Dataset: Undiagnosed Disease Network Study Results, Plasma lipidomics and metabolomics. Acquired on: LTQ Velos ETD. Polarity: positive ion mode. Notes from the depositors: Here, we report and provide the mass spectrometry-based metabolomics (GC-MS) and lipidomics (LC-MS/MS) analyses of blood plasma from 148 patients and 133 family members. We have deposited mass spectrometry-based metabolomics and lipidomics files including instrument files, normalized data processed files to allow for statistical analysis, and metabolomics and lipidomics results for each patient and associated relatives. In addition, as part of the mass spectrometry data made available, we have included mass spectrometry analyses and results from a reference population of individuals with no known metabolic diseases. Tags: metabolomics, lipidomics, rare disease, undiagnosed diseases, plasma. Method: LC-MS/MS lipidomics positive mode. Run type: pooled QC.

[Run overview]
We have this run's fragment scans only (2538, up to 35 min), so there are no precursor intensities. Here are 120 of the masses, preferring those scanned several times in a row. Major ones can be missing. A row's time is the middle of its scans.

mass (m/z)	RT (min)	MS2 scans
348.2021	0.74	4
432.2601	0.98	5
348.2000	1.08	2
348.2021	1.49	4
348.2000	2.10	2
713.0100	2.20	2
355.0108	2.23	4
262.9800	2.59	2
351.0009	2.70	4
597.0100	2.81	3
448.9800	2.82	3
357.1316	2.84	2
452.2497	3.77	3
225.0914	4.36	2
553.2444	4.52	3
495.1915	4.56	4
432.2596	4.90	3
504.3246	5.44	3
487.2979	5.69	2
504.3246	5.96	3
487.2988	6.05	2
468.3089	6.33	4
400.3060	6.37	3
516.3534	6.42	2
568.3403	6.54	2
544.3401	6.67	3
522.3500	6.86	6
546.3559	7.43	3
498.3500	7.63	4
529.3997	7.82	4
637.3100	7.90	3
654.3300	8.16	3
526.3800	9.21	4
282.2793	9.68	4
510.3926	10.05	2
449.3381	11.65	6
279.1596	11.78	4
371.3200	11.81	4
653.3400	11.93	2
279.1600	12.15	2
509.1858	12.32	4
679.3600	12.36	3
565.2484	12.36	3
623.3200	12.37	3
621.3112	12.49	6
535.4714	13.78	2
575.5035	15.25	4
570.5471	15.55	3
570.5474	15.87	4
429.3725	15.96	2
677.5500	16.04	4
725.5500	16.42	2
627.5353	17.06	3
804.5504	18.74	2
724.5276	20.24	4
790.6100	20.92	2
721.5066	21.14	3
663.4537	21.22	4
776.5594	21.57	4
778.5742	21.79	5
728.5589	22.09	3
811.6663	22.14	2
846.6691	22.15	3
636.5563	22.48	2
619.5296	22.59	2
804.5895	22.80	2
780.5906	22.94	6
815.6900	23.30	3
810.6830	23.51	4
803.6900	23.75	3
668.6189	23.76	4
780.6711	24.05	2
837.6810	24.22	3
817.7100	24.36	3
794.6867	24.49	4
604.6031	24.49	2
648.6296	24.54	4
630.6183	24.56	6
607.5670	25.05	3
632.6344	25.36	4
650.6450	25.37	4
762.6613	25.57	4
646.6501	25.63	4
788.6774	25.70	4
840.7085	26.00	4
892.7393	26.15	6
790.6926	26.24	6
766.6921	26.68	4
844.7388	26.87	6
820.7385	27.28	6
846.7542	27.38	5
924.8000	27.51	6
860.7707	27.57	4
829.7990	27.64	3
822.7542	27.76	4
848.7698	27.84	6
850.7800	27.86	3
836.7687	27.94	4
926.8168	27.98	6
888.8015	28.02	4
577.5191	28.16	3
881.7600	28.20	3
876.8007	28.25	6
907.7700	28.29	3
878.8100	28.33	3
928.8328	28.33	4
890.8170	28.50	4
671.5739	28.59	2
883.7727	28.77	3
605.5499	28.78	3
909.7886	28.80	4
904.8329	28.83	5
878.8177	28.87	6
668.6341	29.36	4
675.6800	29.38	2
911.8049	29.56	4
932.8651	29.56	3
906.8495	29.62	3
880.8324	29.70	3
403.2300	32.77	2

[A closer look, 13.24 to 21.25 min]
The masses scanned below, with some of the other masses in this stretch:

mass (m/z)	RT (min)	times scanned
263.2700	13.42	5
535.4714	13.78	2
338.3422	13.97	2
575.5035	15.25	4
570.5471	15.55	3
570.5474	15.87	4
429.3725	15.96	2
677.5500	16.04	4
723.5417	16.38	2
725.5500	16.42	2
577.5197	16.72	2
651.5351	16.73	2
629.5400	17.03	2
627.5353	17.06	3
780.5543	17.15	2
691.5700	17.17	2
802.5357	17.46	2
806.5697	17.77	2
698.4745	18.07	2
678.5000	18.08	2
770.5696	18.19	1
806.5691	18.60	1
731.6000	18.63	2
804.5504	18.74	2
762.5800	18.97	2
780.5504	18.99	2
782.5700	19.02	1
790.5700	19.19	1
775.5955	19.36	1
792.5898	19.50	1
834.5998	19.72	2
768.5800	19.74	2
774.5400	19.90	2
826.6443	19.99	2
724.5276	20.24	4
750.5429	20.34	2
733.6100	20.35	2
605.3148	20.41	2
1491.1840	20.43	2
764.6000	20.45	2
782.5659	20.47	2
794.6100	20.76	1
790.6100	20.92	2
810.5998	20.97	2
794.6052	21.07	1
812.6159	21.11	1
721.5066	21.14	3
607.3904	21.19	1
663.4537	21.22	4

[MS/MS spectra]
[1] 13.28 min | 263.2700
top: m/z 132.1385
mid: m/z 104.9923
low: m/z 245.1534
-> Best ion formula, uncertain: C14H35N2O2+.
Peak assignments:
132.1385 C7H18NO+

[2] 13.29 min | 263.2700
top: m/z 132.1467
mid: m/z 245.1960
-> Best ion formula, uncertain: C14H35N2O2+. A better scan would help confirm this. Much of the strong signal is not assigned to this ion.

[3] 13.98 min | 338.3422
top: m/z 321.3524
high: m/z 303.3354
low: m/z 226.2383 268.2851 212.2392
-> Best ion formula, uncertain: C22H44NO+. A better scan would help confirm this. Much of the strong signal is not assigned to this ion.

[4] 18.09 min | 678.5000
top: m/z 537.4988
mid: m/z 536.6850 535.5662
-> Reads as inorganic or metal-containing ion. A better scan would help confirm this.

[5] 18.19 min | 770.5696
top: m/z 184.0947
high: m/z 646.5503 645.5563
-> Best ion formula, uncertain: C43H81NO8P+.

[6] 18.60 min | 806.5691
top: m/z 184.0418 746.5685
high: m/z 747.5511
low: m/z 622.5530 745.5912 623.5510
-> Best ion formula, uncertain: C46H81NO8P+.

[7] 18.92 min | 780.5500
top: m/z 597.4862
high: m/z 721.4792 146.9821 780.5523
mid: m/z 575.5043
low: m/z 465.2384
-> C42H80NNaO8P+; most likely C42H80NO8P as [M+Na]+. No structure assigned. Likely class: Glycerophospholipids.
Peak assignments:
780.5523 C42H80NNaO8P+ precursor
721.4792 C39H71NaO8P+ (C3H9N lost)
465.2384 C23H39NaO6P+
146.9821 C2H5NaO4P+

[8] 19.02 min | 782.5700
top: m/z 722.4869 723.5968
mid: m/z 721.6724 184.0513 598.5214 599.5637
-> Probably PC 36:4, C44H80NO8P, as [M+H]+.
Peak assignments:
722.4869 C41H71O8P+•
599.5637 C37H75O5+
598.5214 C39H68NO3+
184.0513 C12H8O2+•

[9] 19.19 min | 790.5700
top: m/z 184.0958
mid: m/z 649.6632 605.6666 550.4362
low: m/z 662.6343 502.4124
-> Best ion formula, uncertain: C46H81NO7P+. A better scan would help confirm this.

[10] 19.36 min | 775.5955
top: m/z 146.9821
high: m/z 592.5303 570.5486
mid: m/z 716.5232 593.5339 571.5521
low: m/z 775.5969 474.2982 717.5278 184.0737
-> Best ion formula, uncertain: C42H84N2O8P+. Likely class: Glycerophospholipids. A better scan would help confirm this.
Peak assignments:
775.5969 C42H84N2O8P+ precursor
716.5232 C39H75NO8P+ (C3H9N lost)
592.5303 C37H70NO4+
474.2982 C24H45NO6P+
184.0737 C5H15NO4P+

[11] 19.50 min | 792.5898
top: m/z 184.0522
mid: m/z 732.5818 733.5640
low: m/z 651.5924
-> Best ion formula, uncertain: C46H83NO7P+. A better scan would help confirm this.

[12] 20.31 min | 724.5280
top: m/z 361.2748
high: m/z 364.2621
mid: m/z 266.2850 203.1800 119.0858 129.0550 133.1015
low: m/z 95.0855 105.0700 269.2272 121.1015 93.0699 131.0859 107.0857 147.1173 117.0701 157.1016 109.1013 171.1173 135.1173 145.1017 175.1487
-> Ion formula C41H75NO7P+; adduct and structure open. Likely class: Glycerophospholipids.
Peak assignments:
364.2621 C18H39NO4P+
361.2748 C23H37O3+
269.2272 C20H29+
266.2850 C18H36N+
203.1800 C15H23+
175.1487 C13H19+
171.1173 C13H15+
157.1016 C12H13+
147.1173 C11H15+
145.1017 C11H13+
135.1173 C10H15+
133.1015 C10H13+
131.0859 C10H11+
129.0550 C6H9O3+
121.1015 C9H13+
119.0858 C9H11+
117.0701 C9H9+
109.1013 C8H13+
107.0857 C8H11+
105.0700 C8H9+
95.0855 C7H11+
93.0699 C7H9+

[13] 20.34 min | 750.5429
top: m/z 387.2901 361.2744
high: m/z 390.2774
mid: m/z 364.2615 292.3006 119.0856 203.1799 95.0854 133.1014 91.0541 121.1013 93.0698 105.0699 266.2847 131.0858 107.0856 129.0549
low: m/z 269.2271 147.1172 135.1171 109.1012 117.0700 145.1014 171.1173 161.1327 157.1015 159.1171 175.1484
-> Ion formula C43H77NO7P+; adduct and structure open. Likely class: Glycerophospholipids.
Peak assignments:
390.2774 C20H41NO4P+
387.2901 C25H39O3+
364.2615 C18H39NO4P+
361.2744 C23H37O3+
292.3006 C20H38N+
269.2271 C20H29+
266.2847 C18H36N+
203.1799 C15H23+
175.1484 C13H19+
171.1173 C13H15+
161.1327 C12H17+
159.1171 C12H15+
157.1015 C12H13+
147.1172 C11H15+
145.1014 C11H13+
135.1171 C10H15+
133.1014 C10H13+
131.0858 C10H11+
129.0549 C6H9O3+
121.1013 C9H13+
119.0856 C9H11+
117.0700 C9H9+
109.1012 C8H13+
107.0856 C8H11+
105.0699 C8H9+
95.0854 C7H11+
93.0698 C7H9+
91.0541 C7H7+

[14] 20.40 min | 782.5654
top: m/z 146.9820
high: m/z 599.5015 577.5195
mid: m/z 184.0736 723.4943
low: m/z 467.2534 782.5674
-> [M+Na]+ of PC 34:1, C42H82NO8P.
Peak assignments:
782.5674 C42H82NNaO8P+ precursor
723.4943 C39H73NaO8P+ (C3H9N lost)
467.2534 C23H41NaO6P+
146.9820 C2H5NaO4P+

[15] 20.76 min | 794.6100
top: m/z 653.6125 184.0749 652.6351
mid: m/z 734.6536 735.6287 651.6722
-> ether phosphatidylcholine; PC O-38:5; C46H84NO7P; [M+H]+.

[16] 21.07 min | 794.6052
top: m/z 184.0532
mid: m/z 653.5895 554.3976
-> Best ion formula, uncertain: C46H85NO7P+.
Peak assignments:
653.5895 C44H77O3+
554.3976 C31H57NO5P+

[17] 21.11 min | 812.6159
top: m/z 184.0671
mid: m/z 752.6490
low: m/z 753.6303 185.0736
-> Best ion formula, uncertain: C46H87NO8P+. Much of the strong signal is not assigned to this ion.

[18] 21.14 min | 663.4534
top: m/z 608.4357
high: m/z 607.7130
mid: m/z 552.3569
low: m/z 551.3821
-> Likely Tris(2,4-di-tert-butylphenyl)phosphate, CC(C)(C)c1ccc(OP(=O)(Oc2ccc(C(C)(C)C)cc2C(C)(C)C)Oc2ccc(C(C)(C)C)cc2C(C)(C)C)c(C(C)(C)C)c1 (C42H63O4P, [M+H]+). Likely class: Organic phosphoric acids and derivatives. A better scan would help confirm this.
Peak assignments:
608.4357 C39H61O3P+•
Structure candidates for C42H63O4P [M+H]+, most likely first:
Tris(2,4-di-tert-butylphenyl)phosphate, CC(C)(C)c1ccc(OP(=O)(Oc2ccc(C(C)(C)C)cc2C(C)(C)C)Oc2ccc(C(C)(C)C)cc2C(C)(C)C)c(C(C)(C)C)c1, p=77%
not listed, p=23%

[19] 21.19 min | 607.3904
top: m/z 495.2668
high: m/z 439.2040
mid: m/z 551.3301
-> C38H56O4P+; most likely C38H55O4P as [M+H]+. No structure assigned. Likely class: Organic phosphoric acids and derivatives.
Peak assignments:
551.3301 C34H48O4P+ (C4H8 lost)
495.2668 C30H40O4P+
439.2040 C26H32O4P+
Structure candidates for C38H55O4P [M+H]+, most likely first:
CC(C)(C)c1ccc(OP(=O)(Oc2ccc(C(C)(C)C)cc2C(C)(C)C)Oc2ccc(C(C)(C)C)cc2C(C)(C)C)cc1 (in silico), p=16%
(2-tert-butylphenyl) bis(2,4-ditert-butylphenyl) phosphate, CC(C)(C)c1ccc(OP(=O)(Oc2ccccc2C(C)(C)C)Oc2ccc(C(C)(C)C)cc2C(C)(C)C)c(C(C)(C)C)c1, p=4%
not listed, p=80%

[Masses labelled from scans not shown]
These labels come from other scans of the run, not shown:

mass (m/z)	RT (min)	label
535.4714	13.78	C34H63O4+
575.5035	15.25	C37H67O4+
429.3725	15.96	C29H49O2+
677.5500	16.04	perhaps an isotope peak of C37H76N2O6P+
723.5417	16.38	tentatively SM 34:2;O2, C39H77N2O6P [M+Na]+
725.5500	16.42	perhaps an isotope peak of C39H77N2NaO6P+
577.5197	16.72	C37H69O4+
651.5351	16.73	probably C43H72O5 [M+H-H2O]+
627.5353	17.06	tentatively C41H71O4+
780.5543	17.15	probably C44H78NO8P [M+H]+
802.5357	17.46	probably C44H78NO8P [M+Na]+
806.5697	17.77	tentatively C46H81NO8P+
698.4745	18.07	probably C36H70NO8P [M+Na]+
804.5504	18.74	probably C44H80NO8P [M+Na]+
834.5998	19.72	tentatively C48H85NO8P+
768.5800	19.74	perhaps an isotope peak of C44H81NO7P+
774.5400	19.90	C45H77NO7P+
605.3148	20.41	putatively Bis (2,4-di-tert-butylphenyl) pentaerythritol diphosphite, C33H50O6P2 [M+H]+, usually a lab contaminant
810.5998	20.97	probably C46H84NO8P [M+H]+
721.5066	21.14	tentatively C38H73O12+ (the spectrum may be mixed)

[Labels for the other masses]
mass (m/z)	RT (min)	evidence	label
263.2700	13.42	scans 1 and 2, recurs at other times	tentatively C14H35N2O2+ (perhaps background, or a peak's tail)
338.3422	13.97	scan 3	tentatively C22H44NO+ (the spectrum may be mixed)
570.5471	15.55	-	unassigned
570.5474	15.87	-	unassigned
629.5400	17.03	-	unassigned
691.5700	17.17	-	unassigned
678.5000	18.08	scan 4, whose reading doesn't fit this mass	unassigned
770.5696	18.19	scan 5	tentatively C43H81NO8P+
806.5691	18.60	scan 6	tentatively C46H81NO8P+
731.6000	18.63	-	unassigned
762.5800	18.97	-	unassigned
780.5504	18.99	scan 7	probably C42H80NO8P [M+Na]+
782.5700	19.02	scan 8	likely PC 36:4, C44H80NO8P [M+H]+
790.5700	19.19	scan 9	tentatively C46H81NO7P+
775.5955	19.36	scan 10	tentatively C42H84N2O8P+
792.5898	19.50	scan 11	tentatively C46H83NO7P+
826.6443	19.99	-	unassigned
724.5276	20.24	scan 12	C41H75NO7P+
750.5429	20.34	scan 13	C43H77NO7P+
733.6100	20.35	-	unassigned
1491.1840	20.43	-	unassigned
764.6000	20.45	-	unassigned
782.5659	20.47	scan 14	PC 34:1, C42H82NO8P [M+Na]+
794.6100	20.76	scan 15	PC O-38:5, C46H84NO7P [M+H]+
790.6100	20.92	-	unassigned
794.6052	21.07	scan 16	tentatively C46H85NO7P+
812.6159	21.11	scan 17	tentatively C46H87NO8P+ (the spectrum may be mixed)
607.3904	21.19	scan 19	probably C38H55O4P [M+H]+
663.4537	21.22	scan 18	likely Tris(2,4-di-tert-butylphenyl)phosphate, C42H63O4P [M+H]+, usually a lab contaminant